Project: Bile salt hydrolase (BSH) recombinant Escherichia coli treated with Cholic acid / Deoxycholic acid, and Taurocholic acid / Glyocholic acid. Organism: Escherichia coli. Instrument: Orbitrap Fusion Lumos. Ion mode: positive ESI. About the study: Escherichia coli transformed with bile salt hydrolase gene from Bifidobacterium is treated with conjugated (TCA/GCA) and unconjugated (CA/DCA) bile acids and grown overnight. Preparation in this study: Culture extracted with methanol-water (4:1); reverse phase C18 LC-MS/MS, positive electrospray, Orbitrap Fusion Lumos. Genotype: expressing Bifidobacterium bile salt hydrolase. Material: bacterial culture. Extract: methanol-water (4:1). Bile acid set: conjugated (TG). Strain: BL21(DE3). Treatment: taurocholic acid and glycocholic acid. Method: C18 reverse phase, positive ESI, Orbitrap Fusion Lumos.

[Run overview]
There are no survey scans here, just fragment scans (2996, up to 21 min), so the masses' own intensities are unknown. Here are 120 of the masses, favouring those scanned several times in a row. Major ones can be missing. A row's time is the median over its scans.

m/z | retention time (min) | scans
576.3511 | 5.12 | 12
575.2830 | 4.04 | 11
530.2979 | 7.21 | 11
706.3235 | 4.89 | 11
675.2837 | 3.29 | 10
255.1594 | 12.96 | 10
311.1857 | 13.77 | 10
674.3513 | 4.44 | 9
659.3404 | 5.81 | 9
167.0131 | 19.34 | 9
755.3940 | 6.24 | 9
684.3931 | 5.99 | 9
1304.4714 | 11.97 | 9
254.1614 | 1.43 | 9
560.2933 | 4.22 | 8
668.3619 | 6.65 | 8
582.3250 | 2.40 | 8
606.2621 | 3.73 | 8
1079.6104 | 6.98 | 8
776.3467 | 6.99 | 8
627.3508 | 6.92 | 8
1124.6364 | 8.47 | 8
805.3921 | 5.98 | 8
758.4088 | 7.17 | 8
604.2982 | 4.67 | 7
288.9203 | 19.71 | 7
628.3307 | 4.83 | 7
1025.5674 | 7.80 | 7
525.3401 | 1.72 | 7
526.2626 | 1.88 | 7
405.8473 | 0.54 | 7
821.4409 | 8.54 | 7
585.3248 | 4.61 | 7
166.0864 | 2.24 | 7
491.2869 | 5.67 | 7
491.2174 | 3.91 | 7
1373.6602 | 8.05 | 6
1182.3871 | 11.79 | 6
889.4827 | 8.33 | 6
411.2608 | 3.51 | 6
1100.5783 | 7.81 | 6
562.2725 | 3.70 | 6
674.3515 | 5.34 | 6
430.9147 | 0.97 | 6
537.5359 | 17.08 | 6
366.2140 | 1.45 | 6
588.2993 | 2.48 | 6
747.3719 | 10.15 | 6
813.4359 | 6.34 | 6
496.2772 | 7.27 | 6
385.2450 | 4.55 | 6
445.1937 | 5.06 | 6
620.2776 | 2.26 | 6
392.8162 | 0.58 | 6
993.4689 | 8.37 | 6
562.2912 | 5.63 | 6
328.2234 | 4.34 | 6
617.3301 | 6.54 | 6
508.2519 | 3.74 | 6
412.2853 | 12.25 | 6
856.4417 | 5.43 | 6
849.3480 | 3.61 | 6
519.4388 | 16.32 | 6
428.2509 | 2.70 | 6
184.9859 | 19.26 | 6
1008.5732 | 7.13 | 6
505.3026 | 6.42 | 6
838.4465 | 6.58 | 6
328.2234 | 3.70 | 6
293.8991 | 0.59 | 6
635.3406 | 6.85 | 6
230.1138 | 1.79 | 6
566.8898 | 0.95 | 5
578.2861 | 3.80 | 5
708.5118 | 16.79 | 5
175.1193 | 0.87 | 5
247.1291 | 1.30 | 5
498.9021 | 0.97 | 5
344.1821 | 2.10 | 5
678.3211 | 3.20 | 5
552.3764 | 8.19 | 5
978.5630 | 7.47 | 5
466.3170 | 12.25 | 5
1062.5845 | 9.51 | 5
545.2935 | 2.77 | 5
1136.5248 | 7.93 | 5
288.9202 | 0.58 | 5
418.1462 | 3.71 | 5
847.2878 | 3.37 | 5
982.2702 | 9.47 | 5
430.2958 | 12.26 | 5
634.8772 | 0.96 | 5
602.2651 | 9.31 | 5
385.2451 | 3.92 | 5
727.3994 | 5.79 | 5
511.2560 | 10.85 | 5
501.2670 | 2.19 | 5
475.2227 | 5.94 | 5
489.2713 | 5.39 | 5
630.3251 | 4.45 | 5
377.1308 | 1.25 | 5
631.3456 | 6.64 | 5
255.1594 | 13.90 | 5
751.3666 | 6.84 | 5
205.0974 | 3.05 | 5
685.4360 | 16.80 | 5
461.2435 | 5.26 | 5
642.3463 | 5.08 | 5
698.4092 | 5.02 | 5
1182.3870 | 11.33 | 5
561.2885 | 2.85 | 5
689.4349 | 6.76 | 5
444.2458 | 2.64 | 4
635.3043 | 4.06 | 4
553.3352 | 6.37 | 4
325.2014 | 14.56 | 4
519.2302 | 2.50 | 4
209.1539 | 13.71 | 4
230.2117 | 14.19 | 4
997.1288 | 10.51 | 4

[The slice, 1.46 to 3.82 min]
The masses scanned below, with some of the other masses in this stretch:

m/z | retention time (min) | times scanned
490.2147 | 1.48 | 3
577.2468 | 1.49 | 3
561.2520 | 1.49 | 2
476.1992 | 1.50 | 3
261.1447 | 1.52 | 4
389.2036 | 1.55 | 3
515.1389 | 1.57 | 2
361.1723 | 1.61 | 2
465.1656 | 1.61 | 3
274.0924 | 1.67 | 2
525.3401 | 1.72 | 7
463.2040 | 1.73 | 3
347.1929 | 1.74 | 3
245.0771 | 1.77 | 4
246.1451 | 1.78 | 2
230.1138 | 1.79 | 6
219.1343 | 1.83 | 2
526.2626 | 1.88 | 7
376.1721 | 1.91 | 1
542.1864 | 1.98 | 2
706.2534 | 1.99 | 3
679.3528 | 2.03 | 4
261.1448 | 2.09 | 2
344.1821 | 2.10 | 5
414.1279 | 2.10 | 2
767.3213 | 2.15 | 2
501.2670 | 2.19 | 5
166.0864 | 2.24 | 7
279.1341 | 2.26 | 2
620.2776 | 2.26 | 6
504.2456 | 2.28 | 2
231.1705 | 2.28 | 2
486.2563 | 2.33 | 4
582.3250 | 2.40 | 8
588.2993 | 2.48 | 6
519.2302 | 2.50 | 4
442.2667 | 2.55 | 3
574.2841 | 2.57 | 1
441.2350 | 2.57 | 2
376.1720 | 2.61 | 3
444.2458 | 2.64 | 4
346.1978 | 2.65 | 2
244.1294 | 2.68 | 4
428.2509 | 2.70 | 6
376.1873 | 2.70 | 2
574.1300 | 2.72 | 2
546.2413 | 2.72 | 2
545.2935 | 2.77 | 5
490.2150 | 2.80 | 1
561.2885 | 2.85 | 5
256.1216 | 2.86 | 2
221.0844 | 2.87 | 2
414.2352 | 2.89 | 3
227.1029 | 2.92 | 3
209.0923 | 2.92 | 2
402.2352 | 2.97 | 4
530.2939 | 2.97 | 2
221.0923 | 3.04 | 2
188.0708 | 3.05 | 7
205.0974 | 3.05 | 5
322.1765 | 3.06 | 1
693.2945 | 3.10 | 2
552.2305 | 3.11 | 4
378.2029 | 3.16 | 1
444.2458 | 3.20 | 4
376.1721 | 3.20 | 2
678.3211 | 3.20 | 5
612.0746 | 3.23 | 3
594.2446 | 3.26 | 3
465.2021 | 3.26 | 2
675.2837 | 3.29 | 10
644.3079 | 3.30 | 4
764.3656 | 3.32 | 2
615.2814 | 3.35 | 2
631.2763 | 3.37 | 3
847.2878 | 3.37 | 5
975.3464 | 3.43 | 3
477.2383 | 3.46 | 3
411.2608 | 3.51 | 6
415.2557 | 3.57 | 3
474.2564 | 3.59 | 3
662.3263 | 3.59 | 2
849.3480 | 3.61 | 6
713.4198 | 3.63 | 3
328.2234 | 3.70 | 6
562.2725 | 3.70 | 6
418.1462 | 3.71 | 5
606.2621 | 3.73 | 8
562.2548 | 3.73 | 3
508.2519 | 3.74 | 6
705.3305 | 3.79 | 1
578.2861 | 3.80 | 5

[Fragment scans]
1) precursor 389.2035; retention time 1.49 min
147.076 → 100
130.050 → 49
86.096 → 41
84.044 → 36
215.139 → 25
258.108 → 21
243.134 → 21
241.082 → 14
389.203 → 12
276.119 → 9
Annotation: Tentatively Leu-Glu-Gln, CC(C)CC(N)C(=O)NC(CCC(=O)O)C(=O)NC(CCC(N)=O)C(=O)O or a related isomer (C16H28N4O7, [M+H]+).
Assigned peaks:
m/z 84.044 C4H6NO+
m/z 86.096 C5H12N+
m/z 130.050 C5H8NO3+
m/z 147.076 C5H11N2O3+
m/z 215.139 C10H19N2O3+ loss of C6H10N2O4
m/z 241.082 C10H13N2O5+ loss of C6H16N2O2
m/z 243.134 C11H19N2O4+ loss of C5H10N2O3
m/z 258.108 C10H16N3O5+ loss of C6H13NO2
m/z 276.119 C10H18N3O6+ loss of C6H11NO
m/z 389.203 C16H29N4O7+ (precursor)
Chance of each structure for C16H28N4O7 [M+H]+:
9% Leu-Glu-Gln, CC(C)CC(N)C(=O)NC(CCC(=O)O)C(=O)NC(CCC(N)=O)C(=O)O
6% Ile-Glu-Gln, CCC(C)C(N)C(=O)NC(CCC(=O)O)C(=O)NC(CCC(N)=O)C(=O)O
85% none of these

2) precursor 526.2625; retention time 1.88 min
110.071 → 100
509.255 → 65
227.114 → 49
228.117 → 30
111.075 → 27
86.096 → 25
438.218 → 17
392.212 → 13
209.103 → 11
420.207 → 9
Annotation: Tentatively CC(C)CC(NC(=O)CNC(=O)C(N)CCC(=O)O)C(=O)NC(Cc1cnc[nH]1)C(=O)NC(C)C(=O)O or a related isomer (C22H35N7O8, [M+H]+). Class: Polypeptides.
Assigned peaks:
m/z 86.096 C5H12N+
m/z 110.071 C5H8N3+
m/z 209.103 C9H13N4O2+
m/z 227.114 C9H15N4O3+
Chance of each structure for C22H35N7O8 [M+H]+:
11% CC(C)CC(NC(=O)CNC(=O)C(N)CCC(=O)O)C(=O)NC(Cc1cnc[nH]1)C(=O)NC(C)C(=O)O
89% none of these

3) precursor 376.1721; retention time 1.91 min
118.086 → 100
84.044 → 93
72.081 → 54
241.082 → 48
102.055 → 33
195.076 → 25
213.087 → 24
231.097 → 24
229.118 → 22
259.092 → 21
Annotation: Tentatively Glu-Glu-Val, CC(C)C(NC(=O)C(CCC(=O)O)NC(=O)C(N)CCC(=O)O)C(=O)O or a related isomer (C15H25N3O8, [M+H]+). Class: Polypeptides.
Assigned peaks:
m/z 72.081 C4H10N+
m/z 84.044 C4H6NO+
m/z 102.055 C4H8NO2+
m/z 118.086 C5H12NO2+
m/z 195.076 C9H11N2O3+ loss of C6H15NO5
m/z 213.087 C9H13N2O4+ loss of C6H13NO4
m/z 229.118 C10H17N2O4+ loss of C5H9NO4
m/z 231.097 C9H15N2O5+ loss of C6H11NO3
m/z 241.082 C10H13N2O5+ loss of C5H13NO3
m/z 259.092 C10H15N2O6+ loss of C5H11NO2

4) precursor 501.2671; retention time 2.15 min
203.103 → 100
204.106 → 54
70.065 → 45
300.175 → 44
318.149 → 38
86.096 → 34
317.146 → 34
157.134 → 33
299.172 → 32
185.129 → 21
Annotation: C21H37N6O8+; most likely C21H36N6O8 as [M+H]+. No structure assigned. Class: Polypeptides.
Assigned peaks:
m/z 70.065 C4H8N+
m/z 86.096 C5H12N+
m/z 157.134 C8H17N2O+
m/z 185.129 C9H17N2O2+
m/z 203.103 C8H15N2O4+
m/z 299.172 C13H23N4O4+
m/z 317.146 C12H21N4O6+ loss of C9H16N2O2

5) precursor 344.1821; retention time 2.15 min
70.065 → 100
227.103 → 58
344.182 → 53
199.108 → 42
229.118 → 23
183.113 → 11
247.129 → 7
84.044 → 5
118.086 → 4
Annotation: The ion is C15H26N3O6+. Class: Carboxylic acids and derivatives.
Assigned peaks:
m/z 70.065 C4H8N+
m/z 84.044 C4H6NO+
m/z 118.086 C5H12NO2+
m/z 183.113 C9H15N2O2+ loss of C6H11NO4
m/z 199.108 C9H15N2O3+ loss of C6H11NO3
m/z 227.103 C10H15N2O4+ loss of C5H11NO2
m/z 229.118 C10H17N2O4+ loss of C5H9NO2
m/z 247.129 C10H19N2O5+ loss of C5H7NO
m/z 344.182 C15H26N3O6+ (precursor)

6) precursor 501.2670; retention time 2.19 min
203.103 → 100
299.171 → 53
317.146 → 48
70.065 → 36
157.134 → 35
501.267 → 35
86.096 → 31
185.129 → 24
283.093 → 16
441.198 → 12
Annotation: C21H37N6O8+; most likely C21H36N6O8 as [M+H]+. No structure assigned. Class: Polypeptides.
Assigned peaks:
m/z 70.065 C4H8N+
m/z 86.096 C5H12N+
m/z 157.134 C8H17N2O+
m/z 185.129 C9H17N2O2+
m/z 203.103 C8H15N2O4+
m/z 283.093 C12H15N2O6+
m/z 299.171 C13H23N4O4+
m/z 317.146 C12H21N4O6+ loss of C9H16N2O2
m/z 441.198 C19H29N4O8+ loss of C2H8N2
m/z 501.267 C21H37N6O8+ (precursor)

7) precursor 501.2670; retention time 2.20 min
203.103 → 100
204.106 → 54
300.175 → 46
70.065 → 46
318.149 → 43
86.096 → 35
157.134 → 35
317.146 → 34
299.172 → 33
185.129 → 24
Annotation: C21H37N6O8+; most likely C21H36N6O8 as [M+H]+. No structure assigned. Class: Polypeptides.
Assigned peaks:
m/z 70.065 C4H8N+
m/z 86.096 C5H12N+
m/z 157.134 C8H17N2O+
m/z 185.129 C9H17N2O2+
m/z 203.103 C8H15N2O4+
m/z 299.172 C13H23N4O4+
m/z 317.146 C12H21N4O6+ loss of C9H16N2O2

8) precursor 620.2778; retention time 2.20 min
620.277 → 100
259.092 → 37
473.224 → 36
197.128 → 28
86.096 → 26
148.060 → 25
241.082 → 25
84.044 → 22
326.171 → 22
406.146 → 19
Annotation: C25H42N5O13+; most likely C25H41N5O13 as [M+H]+. No structure assigned. Class: Polypeptides.
Assigned peaks:
m/z 84.044 C4H6NO+
m/z 86.096 C5H12N+
m/z 197.128 C10H17N2O2+
m/z 241.082 C10H13N2O5+
m/z 259.092 C10H15N2O6+
m/z 326.171 C15H24N3O5+
m/z 406.146 C15H24N3O10+
m/z 473.224 C20H33N4O9+ loss of C5H9NO4
m/z 620.277 C25H42N5O13+ (precursor)
Chance of each structure for C25H41N5O13 [M+H]+:
9% CC(C)CC(N)C(=O)NC(C(=O)NC(CCC(=O)O)C(=O)NC(CCC(=O)O)C(=O)NC(CCC(=O)O)C(=O)O)C(C)O (in silico)
4% CCC(C)C(N)C(=O)NC(C(=O)NC(CCC(=O)O)C(=O)NC(CCC(=O)O)C(=O)NC(CCC(=O)O)C(=O)O)C(C)O (in silico)
87% none of these

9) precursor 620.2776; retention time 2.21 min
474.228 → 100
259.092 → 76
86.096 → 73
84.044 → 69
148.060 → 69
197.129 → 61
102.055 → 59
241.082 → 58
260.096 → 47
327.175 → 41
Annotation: C25H42N5O13+; most likely C25H41N5O13 as [M+H]+. No structure assigned. Class: Polypeptides.
Assigned peaks:
m/z 84.044 C4H6NO+
m/z 86.096 C5H12N+
m/z 102.055 C4H8NO2+
m/z 197.129 C10H17N2O2+
m/z 241.082 C10H13N2O5+
m/z 259.092 C10H15N2O6+
m/z 474.228 C17H36N3O12+ loss of C8H6N2O
Chance of each structure for C25H41N5O13 [M+H]+:
10% CC(C)CC(N)C(=O)NC(C(=O)NC(CCC(=O)O)C(=O)NC(CCC(=O)O)C(=O)NC(CCC(=O)O)C(=O)O)C(C)O (in silico)
90% none of these

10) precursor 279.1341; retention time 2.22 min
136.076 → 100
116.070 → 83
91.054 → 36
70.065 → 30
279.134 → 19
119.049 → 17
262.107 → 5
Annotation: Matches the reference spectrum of tyrosyl-proline. Formula C14H18N2O4, ion [M+H]+, structure NC(Cc1ccc(O)cc1)C(=O)N1CCCC1C(=O)O. Class: Organic acids and derivatives / Carboxylic acids and derivatives.
Assigned peaks:
m/z 70.065 C4H8N+ pyrrolinium (proline/pyrrolidine immonium)
m/z 91.054 C7H7+ benzyl/tropylium
m/z 116.070 C5H10NO2+ (piece *N1CCCC1C(=O)O)
m/z 119.049 C8H7O+ loss of C6H12N2O3
m/z 136.076 C8H10NO+ tyrosine immonium
m/z 262.107 C14H16NO4+ loss of NH3
m/z 279.134 C14H19N2O4+ (precursor)

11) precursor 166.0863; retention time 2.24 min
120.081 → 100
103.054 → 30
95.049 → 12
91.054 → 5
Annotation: Neutral formula C9H11NO2 ([M+H]+); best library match Phenylalanine, SMILES c1(CC(N)C(=O)O)ccccc1. (Organic acids and derivatives > Carboxylic acids and derivatives).
Assigned peaks:
m/z 91.054 C7H7+ benzyl/tropylium
m/z 95.049 C6H7O+ loss of C3H5NO
m/z 103.054 C8H7+ loss of CH5NO2
m/z 120.081 C8H10N+ phenylalanine immonium

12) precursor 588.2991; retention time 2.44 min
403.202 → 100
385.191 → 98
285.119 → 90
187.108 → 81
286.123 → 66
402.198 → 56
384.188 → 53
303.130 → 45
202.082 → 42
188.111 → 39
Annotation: C24H42N7O10+; most likely C24H41N7O10 as [M+H]+. No structure assigned.
Assigned peaks:
m/z 187.108 C8H15N2O3+
m/z 202.082 C7H12N3O4+
m/z 285.119 C11H17N4O5+
m/z 286.123 C20H16NO+
m/z 303.130 C11H19N4O6+
m/z 384.188 C16H26N5O6+
m/z 402.198 C16H28N5O7+ loss of C8H14N2O3

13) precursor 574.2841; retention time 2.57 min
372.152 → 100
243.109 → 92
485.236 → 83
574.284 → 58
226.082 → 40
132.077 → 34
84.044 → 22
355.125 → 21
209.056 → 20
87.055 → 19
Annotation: C23H40N7O10+; most likely C23H39N7O10 as [M+H]+. No structure assigned. This scan alone may not settle the call.
Assigned peaks:
m/z 84.044 C4H6NO+
m/z 87.055 C3H7N2O+
m/z 132.077 C4H10N3O2+
m/z 209.056 C9H9N2O4+
m/z 226.082 C9H12N3O4+
m/z 243.109 C9H15N4O4+
m/z 355.125 C14H19N4O7+
m/z 372.152 C14H22N5O7+
m/z 485.236 C20H33N6O8+ loss of C3H7NO2
m/z 574.284 C23H40N7O10+ (precursor)

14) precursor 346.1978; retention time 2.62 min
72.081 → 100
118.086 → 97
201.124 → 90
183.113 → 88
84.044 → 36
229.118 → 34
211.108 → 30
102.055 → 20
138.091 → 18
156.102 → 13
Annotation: Tentatively Glu-Val-Val, CC(C)C(NC(=O)C(NC(=O)C(N)CCC(=O)O)C(C)C)C(=O)O or a related isomer (C15H27N3O6, [M+H]+). Class: Polypeptides.
Assigned peaks:
m/z 72.081 C4H10N+
m/z 84.044 C4H6NO+
m/z 102.055 C4H8NO2+
m/z 118.086 C5H12NO2+
m/z 138.091 C8H12NO+
m/z 156.102 C8H14NO2+ loss of C7H14N2O4
m/z 183.113 C9H15N2O2+ loss of C6H13NO4
m/z 201.124 C9H17N2O3+ loss of C6H11NO3
m/z 211.108 C10H15N2O3+ loss of C5H13NO3
m/z 229.118 C10H17N2O4+ loss of C5H11NO2

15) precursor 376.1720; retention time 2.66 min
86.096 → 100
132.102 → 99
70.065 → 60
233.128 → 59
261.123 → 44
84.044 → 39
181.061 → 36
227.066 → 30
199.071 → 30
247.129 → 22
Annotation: Tentatively Glu-Asp-Ile, CCC(C)C(NC(=O)C(CC(=O)O)NC(=O)C(N)CCC(=O)O)C(=O)O or a related isomer (C15H25N3O8, [M+H]+). Class: Polypeptides.
Assigned peaks:
m/z 70.065 C4H8N+
m/z 84.044 C4H6NO+
m/z 86.096 C5H12N+
m/z 132.102 C6H14NO2+
m/z 181.061 C8H9N2O3+ loss of C7H17NO5
m/z 199.071 C8H11N2O4+ loss of C7H15NO4
m/z 227.066 C9H11N2O5+ loss of C6H15NO3
m/z 233.128 C13H17N2O2+
m/z 247.129 C10H19N2O5+ loss of C5H7NO3
m/z 261.123 C14H17N2O3+
Chance of each structure for C15H25N3O8 [M+H]+:
26% Glu-Asp-Ile, CCC(C)C(NC(=O)C(CC(=O)O)NC(=O)C(N)CCC(=O)O)C(=O)O
5% Glu-Asp-Leu, CC(C)CC(NC(=O)C(CC(=O)O)NC(=O)C(N)CCC(=O)O)C(=O)O
69% none of these

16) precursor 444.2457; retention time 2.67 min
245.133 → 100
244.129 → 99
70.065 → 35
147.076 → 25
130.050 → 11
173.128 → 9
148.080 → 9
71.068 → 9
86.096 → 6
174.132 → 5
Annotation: C19H34N5O7+; most likely C19H33N5O7 as [M+H]+. No structure assigned.
Assigned peaks:
m/z 70.065 C4H8N+
m/z 86.096 C5H12N+
m/z 130.050 C5H8NO3+
m/z 147.076 C5H11N2O3+
m/z 173.128 C8H17N2O2+
m/z 244.129 C10H18N3O4+
Chance of each structure for C19H33N5O7 [M+H]+:
7% CCC(C)C(NC(=O)C(N)CO)C(=O)N1CCCC1C(=O)NC(CCC(N)=O)C(=O)O (in silico)
6% CC(C)CC(NC(=O)C(N)CO)C(=O)N1CCCC1C(=O)NC(CCC(N)=O)C(=O)O (in silico)
87% none of these

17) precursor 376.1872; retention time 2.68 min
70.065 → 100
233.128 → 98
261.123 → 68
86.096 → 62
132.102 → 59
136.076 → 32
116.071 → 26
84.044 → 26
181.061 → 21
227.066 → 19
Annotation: Tentatively Pro-Tyr-Pro, O=C(NC(Cc1ccc(O)cc1)C(=O)N1CCCC1C(=O)O)C1CCCN1 or a related isomer (C19H25N3O5, [M+H]+).
Assigned peaks:
m/z 70.065 C4H8N+
m/z 84.044 C4H6NO+
m/z 86.096 C5H12N+
m/z 116.071 C5H10NO2+
m/z 132.102 C6H14NO2+
m/z 136.076 C8H10NO+
m/z 181.061 C8H9N2O3+ loss of C11H17NO2
m/z 227.066 C9H11N2O5+ loss of C10H15N
m/z 233.128 C13H17N2O2+ loss of C6H9NO3
m/z 261.123 C14H17N2O3+ loss of C5H9NO2
Chance of each structure for C19H25N3O5 [M+H]+:
12% Pro-Tyr-Pro, O=C(NC(Cc1ccc(O)cc1)C(=O)N1CCCC1C(=O)O)C1CCCN1
88% none of these

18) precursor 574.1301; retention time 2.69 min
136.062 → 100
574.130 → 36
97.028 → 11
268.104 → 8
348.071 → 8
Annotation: C19H25N7O12P+; most likely C19H24N7O12P as [M+H]+. No structure assigned.
Assigned peaks:
m/z 97.028 C5H5O2+
m/z 136.062 C5H6N5+
m/z 268.104 C10H14N5O4+
m/z 574.130 C19H25N7O12P+ (precursor)
Chance of each structure for C19H24N7O12P [M+H]+:
25% Nc1ncnc2c1ncn2C1OC(CO)C(OP(=O)(O)OCC2OC(n3ccc(=O)[nH]c3=O)C(O)C2O)C1O
17% Uridylyladenosine, Nc1ncnc2c1ncn2C1OC(COP(=O)(O)OC2C(CO)OC(n3ccc(=O)[nH]c3=O)C2O)C(O)C1O
58% none of these

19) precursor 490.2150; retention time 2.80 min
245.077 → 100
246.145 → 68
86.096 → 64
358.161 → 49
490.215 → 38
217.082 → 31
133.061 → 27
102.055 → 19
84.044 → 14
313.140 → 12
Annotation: Likely magnesium adduct ion: MgC18H34N4O10+.

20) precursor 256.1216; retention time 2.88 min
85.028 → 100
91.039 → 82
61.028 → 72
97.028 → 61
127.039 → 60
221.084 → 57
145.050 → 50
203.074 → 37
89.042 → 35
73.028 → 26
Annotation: [M+NH4]+ of C9H18O5S; best candidate, uncertain: IPTG, CC(C)SC1OC(CO)C(O)C(O)C1O. Class: Organooxygen compounds.
Assigned peaks:
m/z 61.028 C2H5O2+ loss of C7H17NO3S
m/z 73.028 C3H5O2+
m/z 85.028 C4H5O2+
m/z 89.042 C4H9S+ loss of C5H13NO5
m/z 91.039 C3H7O3+ loss of C6H15NO2S
m/z 97.028 C5H5O2+
m/z 127.039 C6H7O3+
m/z 145.050 C6H9O4+
m/z 203.074 C9H15O3S+ loss of 2 H2O + NH3
m/z 221.084 C9H17O4S+ loss of H2O + NH3
Chance of each structure for C9H18O5S [M+NH4]+:
58% IPTG, CC(C)SC1OC(CO)C(O)C(O)C1O
11% 2-(hydroxymethyl)-6-propylsulfanyloxane-3,4,5-triol, CCCSC1OC(CO)C(O)C(O)C1O
4% CC(C)SC1OC(C(O)CO)C(O)C1O
3% CCCSC1OC(C(O)CO)C(O)C1O
24% none of these

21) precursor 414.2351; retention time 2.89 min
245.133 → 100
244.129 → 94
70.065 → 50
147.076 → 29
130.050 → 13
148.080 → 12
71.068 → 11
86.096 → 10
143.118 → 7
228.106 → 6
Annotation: C18H32N5O6+; most likely C18H31N5O6 as [M+H]+. No structure assigned. Class: Polypeptides.
Assigned peaks:
m/z 70.065 C4H8N+
m/z 86.096 C5H12N+
m/z 130.050 C5H8NO3+
m/z 143.118 C7H15N2O+
m/z 147.076 C5H11N2O3+
m/z 244.129 C10H18N3O4+ loss of C8H14N2O2
Chance of each structure for C18H31N5O6 [M+H]+:
6% CCC(C)C(NC(=O)CN)C(=O)N1CCCC1C(=O)NC(CCC(N)=O)C(=O)O (in silico)
4% CC(C)CC(NC(=O)CN)C(=O)N1CCCC1C(=O)NC(CCC(N)=O)C(=O)O (in silico)
90% none of these

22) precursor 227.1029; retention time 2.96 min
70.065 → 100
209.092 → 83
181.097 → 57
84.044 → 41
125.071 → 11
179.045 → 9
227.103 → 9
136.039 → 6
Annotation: Tentatively Cyclo(Pro-Glu), O=C(O)CCC1NC(=O)C2CCCN2C1=O or a related isomer (C10H14N2O4, [M+H]+). Class: Carboxylic acids and derivatives.
Assigned peaks:
m/z 70.065 C4H8N+ loss of C6H7NO4
m/z 84.044 C4H6NO+ loss of C6H9NO3
m/z 125.071 C6H9N2O+ loss of C4H6O3
m/z 136.039 C7H6NO2+ loss of C3H9NO2
m/z 179.045 C8H7N2O3+
m/z 181.097 C9H13N2O2+ loss of CH2O2
m/z 209.092 C10H13N2O3+ loss of H2O
m/z 227.103 C10H15N2O4+ (precursor)

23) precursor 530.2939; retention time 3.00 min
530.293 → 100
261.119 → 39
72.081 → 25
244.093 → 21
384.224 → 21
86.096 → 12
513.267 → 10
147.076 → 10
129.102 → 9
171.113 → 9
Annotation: Tentatively CCC(C)C(N)C(=O)NCC(=O)NC(C(=O)NC(CC(N)=O)C(=O)NC(CCC(N)=O)C(=O)O)C(C)C or a related isomer (C22H39N7O8, [M+H]+). Class: Polypeptides.
Assigned peaks:
m/z 72.081 C4H10N+
m/z 86.096 C5H12N+
m/z 129.102 C6H13N2O+
m/z 147.076 C5H11N2O3+
m/z 171.113 C8H15N2O2+
m/z 244.093 C9H14N3O5+
m/z 261.119 C9H17N4O5+
m/z 384.224 C17H30N5O5+ loss of C5H10N2O3
m/z 513.267 C22H37N6O8+ loss of NH3
m/z 530.293 C22H40N7O8+ (precursor)
Chance of each structure for C22H39N7O8 [M+H]+:
11% CCC(C)C(N)C(=O)NCC(=O)NC(C(=O)NC(CC(N)=O)C(=O)NC(CCC(N)=O)C(=O)O)C(C)C
3% CC(C)CC(N)C(=O)NCC(=O)NC(C(=O)NC(CC(N)=O)C(=O)NC(CCC(N)=O)C(=O)O)C(C)C (in silico)
86% none of these

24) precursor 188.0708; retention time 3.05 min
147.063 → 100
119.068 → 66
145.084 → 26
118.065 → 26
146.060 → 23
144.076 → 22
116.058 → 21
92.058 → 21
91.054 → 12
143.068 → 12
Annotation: The ion is C11H10NO2+. Some main peaks are unassigned, so the spectrum may be mixed.

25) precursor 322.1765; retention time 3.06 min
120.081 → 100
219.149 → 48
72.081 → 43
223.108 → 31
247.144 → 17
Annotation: [M+H]+ of C16H23N3O4; probably Val-Phe-Gly, CC(C)C(N)C(=O)NC(Cc1ccccc1)C(=O)NCC(=O)O or a near isomer. Class: Polypeptides.
Assigned peaks:
m/z 72.081 C4H10N+
m/z 120.081 C8H10N+
m/z 219.149 C13H19N2O+ loss of C3H5NO3
m/z 223.108 C11H15N2O3+ loss of C5H9NO
m/z 247.144 C14H19N2O2+ loss of C2H5NO2

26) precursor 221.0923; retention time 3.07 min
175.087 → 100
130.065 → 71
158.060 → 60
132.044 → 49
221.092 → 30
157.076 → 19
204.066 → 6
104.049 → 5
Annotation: [M+H]+ of C11H12N2O3; best candidate, uncertain: Oxindolylalanine, NC(CC1C(=O)Nc2ccccc21)C(=O)O. Class: Indoles and derivatives.
Assigned peaks:
m/z 104.049 C7H6N+ loss of C4H7NO3
m/z 130.065 C9H8N+ loss of C2H5NO3
m/z 132.044 C8H6NO+ loss of C3H7NO2
m/z 157.076 C10H9N2+ loss of CH2O2 + H2O
m/z 158.060 C10H8NO+ loss of CH5NO2
m/z 175.087 C10H11N2O+ loss of CH2O2
m/z 204.066 C11H10NO3+ loss of NH3
m/z 221.092 C11H13N2O3+ (precursor)
Chance of each structure for C11H12N2O3 [M+H]+:
64% Oxindolylalanine, NC(CC1C(=O)Nc2ccccc21)C(=O)O
4% O=C(O)C1CC2c3ccccc3NOC2N1
4% 2-(3-amino-2-oxo-3,4-dihydro-1H-quinolin-4-yl)acetic acid, NC1C(=O)Nc2ccccc2C1CC(=O)O
3% O=C(O)C1CC2(O)c3ccccc3NC2N1
25% none of these

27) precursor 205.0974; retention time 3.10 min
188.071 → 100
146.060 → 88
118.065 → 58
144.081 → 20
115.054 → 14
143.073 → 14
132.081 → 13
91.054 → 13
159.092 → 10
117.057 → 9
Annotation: Level 2: Tryptophan | C11H12N2O2 | [M+H]+ | C(c1c[nH]c2ccccc12)C(N)C(=O)O. Class: Organoheterocyclic compounds > Indoles and derivatives.
Assigned peaks:
m/z 91.054 C7H7+ loss of C4H6N2O2
m/z 115.054 C9H7+ loss of C2H6N2O2
m/z 118.065 C8H8N+ (piece *c1c[nH]c2ccccc12)
m/z 132.081 C9H10N+ (piece *Cc1c[nH]c2ccccc12)
m/z 143.073 C10H9N+•
m/z 144.081 C10H10N+ loss of CH3NO2
m/z 146.060 C9H8NO+ loss of C2H5NO
m/z 159.092 C10H11N2+ tryptophan immonium
m/z 188.071 C11H10NO2+ loss of NH3

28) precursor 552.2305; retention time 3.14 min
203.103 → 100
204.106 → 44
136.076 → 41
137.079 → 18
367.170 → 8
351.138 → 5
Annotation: Tentatively CC(NC(=O)C(N)CC(=O)O)C(=O)NC(Cc1ccc(O)cc1)C(=O)N1CCCC1C(=O)NC(CO)C(=O)O or a related isomer (C24H33N5O10, [M+H]+). Class: Polypeptides.
Assigned peaks:
m/z 136.076 C8H10NO+
m/z 203.103 C8H15N2O4+
Chance of each structure for C24H33N5O10 [M+H]+:
36% CC(NC(=O)C(N)CC(=O)O)C(=O)NC(Cc1ccc(O)cc1)C(=O)N1CCCC1C(=O)NC(CO)C(=O)O
64% none of these

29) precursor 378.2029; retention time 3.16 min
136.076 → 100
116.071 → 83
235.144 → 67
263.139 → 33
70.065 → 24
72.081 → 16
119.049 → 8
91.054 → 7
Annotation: C19H28N3O5+; most likely C19H27N3O5 as [M+H]+. No structure assigned. Class: Carboxylic acids and derivatives.
Assigned peaks:
m/z 70.065 C4H8N+
m/z 72.081 C4H10N+
m/z 91.054 C7H7+
m/z 116.071 C5H10NO2+
m/z 119.049 C8H7O+
m/z 136.076 C8H10NO+
m/z 235.144 C13H19N2O2+ loss of C6H9NO3
m/z 263.139 C14H19N2O3+ loss of C5H9NO2
Chance of each structure for C19H27N3O5 [M+H]+:
27% Val-Tyr-Pro, CC(C)C(N)C(=O)NC(Cc1ccc(O)cc1)C(=O)N1CCCC1C(=O)O
20% Tyr-Val-Pro, CC(C)C(NC(=O)C(N)Cc1ccc(O)cc1)C(=O)N1CCCC1C(=O)O
53% none of these

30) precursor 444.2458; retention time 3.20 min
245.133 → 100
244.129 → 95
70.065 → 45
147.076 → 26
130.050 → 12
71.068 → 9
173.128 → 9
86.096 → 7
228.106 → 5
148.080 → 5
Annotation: C19H34N5O7+; most likely C19H33N5O7 as [M+H]+. No structure assigned.
Assigned peaks:
m/z 70.065 C4H8N+
m/z 86.096 C5H12N+
m/z 130.050 C5H8NO3+
m/z 147.076 C5H11N2O3+
m/z 173.128 C8H17N2O2+
m/z 244.129 C10H18N3O4+
Chance of each structure for C19H33N5O7 [M+H]+:
7% CCC(C)C(NC(=O)C(N)CO)C(=O)N1CCCC1C(=O)NC(CCC(N)=O)C(=O)O (in silico)
6% CC(C)CC(NC(=O)C(N)CO)C(=O)N1CCCC1C(=O)NC(CCC(N)=O)C(=O)O (in silico)
87% none of these

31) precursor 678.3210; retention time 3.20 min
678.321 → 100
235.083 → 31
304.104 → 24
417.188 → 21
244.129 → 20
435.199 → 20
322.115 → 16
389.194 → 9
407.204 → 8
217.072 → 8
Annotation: Best ion formula, uncertain: C29H44N9O10+. Class: Polypeptides.
Assigned peaks:
m/z 217.072 C10H9N4O2+
m/z 235.083 C10H11N4O3+
m/z 244.129 C10H18N3O4+
m/z 304.104 C13H14N5O4+
m/z 322.115 C13H16N5O5+
m/z 389.194 C18H25N6O4+
m/z 407.204 C18H27N6O5+
m/z 417.188 C19H25N6O5+
m/z 435.199 C19H27N6O6+
m/z 678.321 C29H44N9O10+ (precursor)

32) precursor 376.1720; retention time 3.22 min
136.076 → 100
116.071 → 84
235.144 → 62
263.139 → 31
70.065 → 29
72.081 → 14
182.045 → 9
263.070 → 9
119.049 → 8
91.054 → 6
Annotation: C15H26N3O8+; most likely C15H25N3O8 as [M+H]+. No structure assigned. This scan alone may not settle the call.
Assigned peaks:
m/z 70.065 C4H8N+
m/z 72.081 C4H10N+
m/z 91.054 C7H7+
m/z 116.071 C5H10NO2+
m/z 119.049 C8H7O+
m/z 136.076 C8H10NO+
m/z 182.045 C8H8NO4+ loss of C7H18N2O4
m/z 235.144 C13H19N2O2+ loss of C2H7NO6
m/z 263.139 C14H19N2O3+
Chance of each structure for C15H25N3O8 [M+H]+:
8% Asp-Glu-Leu, CC(C)CC(NC(=O)C(CCC(=O)O)NC(=O)C(N)CC(=O)O)C(=O)O
5% Asp-Glu-Ile, CCC(C)C(NC(=O)C(CCC(=O)O)NC(=O)C(N)CC(=O)O)C(=O)O
3% Glu-Asp-Ile, CCC(C)C(NC(=O)C(CC(=O)O)NC(=O)C(N)CCC(=O)O)C(=O)O
84% none of these

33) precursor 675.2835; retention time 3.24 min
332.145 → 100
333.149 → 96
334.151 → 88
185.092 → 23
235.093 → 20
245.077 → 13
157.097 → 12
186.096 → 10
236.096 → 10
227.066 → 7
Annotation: C27H43N6O14+; most likely C27H42N6O14 as [M+H]+. No structure assigned.
Assigned peaks:
m/z 157.097 C7H13N2O2+
m/z 185.092 C8H13N2O3+
m/z 227.066 C9H11N2O5+
m/z 235.093 C8H15N2O6+
m/z 245.077 C9H13N2O6+
m/z 332.145 C13H22N3O7+
m/z 333.149 C22H21O3+
m/z 334.151 C15H20N5O4+

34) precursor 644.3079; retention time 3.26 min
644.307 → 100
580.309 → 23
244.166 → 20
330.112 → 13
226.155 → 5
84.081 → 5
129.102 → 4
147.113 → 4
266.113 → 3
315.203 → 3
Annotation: Best ion formula, uncertain: C27H46N7O9S+.
Assigned peaks:
m/z 84.081 C5H10N+
m/z 129.102 C6H13N2O+
m/z 147.113 C6H15N2O2+
m/z 226.155 C11H20N3O2+
m/z 244.166 C11H22N3O3+
m/z 266.113 C12H16N3O4+
m/z 315.203 C14H27N4O4+
m/z 580.309 C26H42N7O8+ loss of CH4OS
m/z 644.307 C27H46N7O9S+ (precursor)

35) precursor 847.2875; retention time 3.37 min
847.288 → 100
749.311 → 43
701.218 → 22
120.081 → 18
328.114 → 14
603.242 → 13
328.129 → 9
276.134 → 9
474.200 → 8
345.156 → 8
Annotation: C32H48N8O17P+; most likely C32H47N8O17P as [M+H]+. No structure assigned. Class: Polypeptides.
Assigned peaks:
m/z 120.081 C8H10N+
m/z 276.134 C14H18N3O3+
m/z 749.311 C32H45N8O13+ loss of H3PO4
m/z 847.288 C32H48N8O17P+ (precursor)
Chance of each structure for C32H47N8O17P [M+H]+:
14% NC(=O)CCC(NC(=O)C(CCC(=O)O)NC(=O)C(CCC(=O)O)NC(=O)C(COP(=O)(O)O)NC(=O)C(CCC(N)=O)NC(=O)C(N)Cc1ccccc1)C(=O)O (in silico)
86% none of these

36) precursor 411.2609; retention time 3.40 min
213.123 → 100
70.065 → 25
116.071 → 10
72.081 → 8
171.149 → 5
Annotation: [M+H]+ of C20H34N4O5; probably CC(C)C(N)C(=O)NC(C(=O)N1CCCC1C(=O)N1CCCC1C(=O)O)C(C)C or a near isomer. Class: Polypeptides.
Assigned peaks:
m/z 70.065 C4H8N+
m/z 72.081 C4H10N+
m/z 116.071 C5H10NO2+
m/z 171.149 C9H19N2O+
m/z 213.123 C10H17N2O3+ loss of C10H18N2O2

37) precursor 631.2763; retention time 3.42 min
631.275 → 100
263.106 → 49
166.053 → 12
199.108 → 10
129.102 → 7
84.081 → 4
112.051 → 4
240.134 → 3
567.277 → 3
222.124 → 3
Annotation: C26H43N6O10S+; most likely C26H42N6O10S as [M+H]+. No structure assigned. This scan alone may not settle the call.
Assigned peaks:
m/z 84.081 C5H10N+
m/z 112.051 C4H6N3O+
m/z 129.102 C6H13N2O+
m/z 166.053 C5H12NO3S+
m/z 199.108 C9H15N2O3+
m/z 222.124 C11H16N3O2+
m/z 240.134 C11H18N3O3+
m/z 567.277 C25H39N6O9+ loss of CH4OS
m/z 631.275 C26H43N6O10S+ (precursor)
Chance of each structure for C26H42N6O10S [M+H]+:
17% CS(=O)CCC(NC(=O)C1CCCN1C(=O)C(CCC(=O)O)NC(=O)C(CCCCN)NC(=O)C1CCC(=O)N1)C(=O)O (in silico)
83% none of these

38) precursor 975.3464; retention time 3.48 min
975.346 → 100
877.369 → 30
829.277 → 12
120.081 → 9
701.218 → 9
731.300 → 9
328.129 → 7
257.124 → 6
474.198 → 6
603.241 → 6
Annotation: Mass differences fit H3PO4 to 877.369. Small ions: 120.081 C8H10N+. Often a marker: 120.081 (phenylalanine immonium); isomers are possible.

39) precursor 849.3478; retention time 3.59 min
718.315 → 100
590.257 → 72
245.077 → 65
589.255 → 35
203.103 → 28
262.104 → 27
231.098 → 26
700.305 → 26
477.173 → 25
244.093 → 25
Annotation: C33H53N8O18+; most likely C33H52N8O18 as [M+H]+. No structure assigned. Class: Carboxylic acids and derivatives. This scan alone may not settle the call.
Assigned peaks:
m/z 231.098 C9H15N2O5+
m/z 477.173 C20H25N6O8+
m/z 590.257 C26H36N7O9+

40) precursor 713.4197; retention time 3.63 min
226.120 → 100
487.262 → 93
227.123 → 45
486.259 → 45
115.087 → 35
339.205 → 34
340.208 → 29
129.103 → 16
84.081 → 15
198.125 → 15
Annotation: Best ion formula, uncertain: C32H57N8O10+.
Assigned peaks:
m/z 84.081 C5H10N+
m/z 115.087 C5H11N2O+
m/z 129.103 C6H13N2O+
m/z 226.120 C12H18O4+•
m/z 339.205 C17H23N8+
m/z 487.262 C19H35N8O7+

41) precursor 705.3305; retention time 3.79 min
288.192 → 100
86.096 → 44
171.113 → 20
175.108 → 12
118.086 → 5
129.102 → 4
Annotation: Small ions: 171.113 C8H15N2O2+, 118.086 C5H12NO2+, 86.096 C5H12N+. Often a marker: 86.096 (leucine or isoleucine immonium); isomers are possible. Candidate ion formulas, none certain: C29H49N6O14+ 0.09.

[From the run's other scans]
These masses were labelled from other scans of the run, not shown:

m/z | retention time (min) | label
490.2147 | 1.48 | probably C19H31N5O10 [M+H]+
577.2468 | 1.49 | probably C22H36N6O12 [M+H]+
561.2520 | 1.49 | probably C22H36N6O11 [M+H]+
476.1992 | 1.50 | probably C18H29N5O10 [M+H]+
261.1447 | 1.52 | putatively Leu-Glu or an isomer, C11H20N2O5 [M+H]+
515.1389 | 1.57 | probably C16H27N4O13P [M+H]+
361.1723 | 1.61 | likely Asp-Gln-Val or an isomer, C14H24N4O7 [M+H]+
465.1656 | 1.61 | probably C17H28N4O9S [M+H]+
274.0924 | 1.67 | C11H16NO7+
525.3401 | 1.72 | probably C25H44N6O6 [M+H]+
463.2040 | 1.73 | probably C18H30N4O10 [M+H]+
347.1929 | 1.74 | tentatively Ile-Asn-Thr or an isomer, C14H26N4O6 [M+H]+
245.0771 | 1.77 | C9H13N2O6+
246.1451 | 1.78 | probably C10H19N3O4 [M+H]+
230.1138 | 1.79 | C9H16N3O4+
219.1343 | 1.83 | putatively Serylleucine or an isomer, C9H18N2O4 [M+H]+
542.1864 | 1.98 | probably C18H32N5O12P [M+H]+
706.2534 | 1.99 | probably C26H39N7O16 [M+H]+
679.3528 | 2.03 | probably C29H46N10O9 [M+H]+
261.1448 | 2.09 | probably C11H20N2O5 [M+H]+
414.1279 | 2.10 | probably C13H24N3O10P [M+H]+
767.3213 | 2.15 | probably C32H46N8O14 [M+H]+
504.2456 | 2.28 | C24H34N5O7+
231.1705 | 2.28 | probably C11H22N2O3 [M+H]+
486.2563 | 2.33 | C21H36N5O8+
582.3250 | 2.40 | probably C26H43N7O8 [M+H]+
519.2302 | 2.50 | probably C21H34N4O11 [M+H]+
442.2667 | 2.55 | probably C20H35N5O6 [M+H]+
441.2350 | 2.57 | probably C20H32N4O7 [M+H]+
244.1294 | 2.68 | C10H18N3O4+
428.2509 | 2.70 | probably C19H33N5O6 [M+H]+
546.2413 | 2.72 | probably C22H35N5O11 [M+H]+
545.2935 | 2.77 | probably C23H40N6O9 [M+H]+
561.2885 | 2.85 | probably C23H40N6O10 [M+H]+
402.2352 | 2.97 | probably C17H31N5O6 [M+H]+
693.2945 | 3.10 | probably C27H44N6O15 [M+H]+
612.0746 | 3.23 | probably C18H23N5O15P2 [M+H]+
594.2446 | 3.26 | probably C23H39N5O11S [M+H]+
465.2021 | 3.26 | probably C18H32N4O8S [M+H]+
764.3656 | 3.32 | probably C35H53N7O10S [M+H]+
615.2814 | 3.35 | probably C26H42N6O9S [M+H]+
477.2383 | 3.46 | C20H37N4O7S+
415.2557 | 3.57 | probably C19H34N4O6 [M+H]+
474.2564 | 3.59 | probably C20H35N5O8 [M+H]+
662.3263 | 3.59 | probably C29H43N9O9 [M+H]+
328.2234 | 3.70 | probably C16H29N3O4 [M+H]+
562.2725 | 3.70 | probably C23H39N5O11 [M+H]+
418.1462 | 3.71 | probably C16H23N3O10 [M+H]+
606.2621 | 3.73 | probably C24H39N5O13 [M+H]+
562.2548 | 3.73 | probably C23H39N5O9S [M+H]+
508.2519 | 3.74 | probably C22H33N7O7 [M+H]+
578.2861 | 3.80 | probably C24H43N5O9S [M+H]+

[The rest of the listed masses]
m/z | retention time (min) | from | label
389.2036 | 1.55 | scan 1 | tentatively Leu-Glu-Gln or an isomer, C16H28N4O7 [M+H]+
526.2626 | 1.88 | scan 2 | tentatively CC(C)CC(NC(=O)CNC(=O)C(N)CCC(=O)O)C(=O)NC(Cc1cnc[nH]1)C(=O)NC(C)C(=O)O or an isomer, C22H35N7O8 [M+H]+
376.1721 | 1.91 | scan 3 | tentatively Glu-Glu-Val or an isomer, C15H25N3O8 [M+H]+
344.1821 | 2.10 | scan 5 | C15H26N3O6+
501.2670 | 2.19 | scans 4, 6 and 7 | probably C21H36N6O8 [M+H]+
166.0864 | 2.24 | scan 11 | putatively Phenylalanine, C9H11NO2 [M+H]+
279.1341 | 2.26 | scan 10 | putatively tyrosyl-proline, C14H18N2O4 [M+H]+
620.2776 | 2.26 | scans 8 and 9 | probably C25H41N5O13 [M+H]+
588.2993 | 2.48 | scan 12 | probably C24H41N7O10 [M+H]+
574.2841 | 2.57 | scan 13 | probably C23H39N7O10 [M+H]+
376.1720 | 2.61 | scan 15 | tentatively Glu-Asp-Ile or an isomer, C15H25N3O8 [M+H]+
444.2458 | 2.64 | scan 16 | probably C19H33N5O7 [M+H]+
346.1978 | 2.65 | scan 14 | tentatively Glu-Val-Val or an isomer, C15H27N3O6 [M+H]+
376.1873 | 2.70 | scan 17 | tentatively Pro-Tyr-Pro or an isomer, C19H25N3O5 [M+H]+
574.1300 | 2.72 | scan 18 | probably C19H24N7O12P [M+H]+
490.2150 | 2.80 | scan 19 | probably a magnesium adduct ion
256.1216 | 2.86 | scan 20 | tentatively IPTG, C9H18O5S [M+NH4]+, usually a lab contaminant
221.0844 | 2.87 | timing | probably [M+H-H2O]+ of the molecule that gives 256.1216 (tentatively IPTG), usually a lab contaminant
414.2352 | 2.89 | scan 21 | probably C18H31N5O6 [M+H]+
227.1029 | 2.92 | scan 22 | tentatively Cyclo(Pro-Glu) or an isomer, C10H14N2O4 [M+H]+
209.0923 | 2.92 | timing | probably [M+H-H2O]+ of the molecule that gives 227.1029 (tentatively Cyclo(Pro-Glu) or an isomer)
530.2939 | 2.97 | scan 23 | tentatively CCC(C)C(N)C(=O)NCC(=O)NC(C(=O)NC(CC(N)=O)C(=O)NC(CCC(N)=O)C(=O)O)C(C)C or an isomer, C22H39N7O8 [M+H]+
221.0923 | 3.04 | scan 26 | tentatively Oxindolylalanine, C11H12N2O3 [M+H]+
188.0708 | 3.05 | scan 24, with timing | probably [M+H-NH3]+ of the molecule that gives 205.0974 (putatively Tryptophan)
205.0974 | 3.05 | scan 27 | putatively Tryptophan, C11H12N2O2 [M+H]+
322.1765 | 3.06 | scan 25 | likely Val-Phe-Gly or an isomer, C16H23N3O4 [M+H]+
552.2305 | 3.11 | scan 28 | tentatively CC(NC(=O)C(N)CC(=O)O)C(=O)NC(Cc1ccc(O)cc1)C(=O)N1CCCC1C(=O)NC(CO)C(=O)O or an isomer, C24H33N5O10 [M+H]+
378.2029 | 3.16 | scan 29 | probably C19H27N3O5 [M+H]+
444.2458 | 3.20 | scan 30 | probably C19H33N5O7 [M+H]+
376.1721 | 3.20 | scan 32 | probably C15H25N3O8 [M+H]+
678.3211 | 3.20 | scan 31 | tentatively C29H44N9O10+
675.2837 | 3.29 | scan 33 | probably C27H42N6O14 [M+H]+
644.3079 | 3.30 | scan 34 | tentatively C27H46N7O9S+
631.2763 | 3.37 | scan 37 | probably C26H42N6O10S [M+H]+
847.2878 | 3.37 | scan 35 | probably C32H47N8O17P [M+H]+
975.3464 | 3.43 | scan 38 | unassigned
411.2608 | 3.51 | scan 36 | likely CC(C)C(N)C(=O)NC(C(=O)N1CCCC1C(=O)N1CCCC1C(=O)O)C(C)C or an isomer, C20H34N4O5 [M+H]+
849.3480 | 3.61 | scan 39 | probably C33H52N8O18 [M+H]+
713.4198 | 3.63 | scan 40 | tentatively C32H57N8O10+
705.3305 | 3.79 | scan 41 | unassigned

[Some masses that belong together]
- At 2.86 min, 2 masses probably come from one molecule, tentatively IPTG (C9H18O5S), usually a lab contaminant: 256.1216 [M+NH4]+ and 221.0844 [M+H-H2O]+.
- At 2.92 min, 2 masses probably come from one molecule, tentatively Cyclo(Pro-Glu) or an isomer (C10H14N2O4): 227.1029 [M+H]+ and 209.0923 [M+H-H2O]+.
- At 3.05 min, 2 masses probably come from one molecule, putatively Tryptophan (C11H12N2O2): 205.0974 [M+H]+ and 188.0708 [M+H-NH3]+.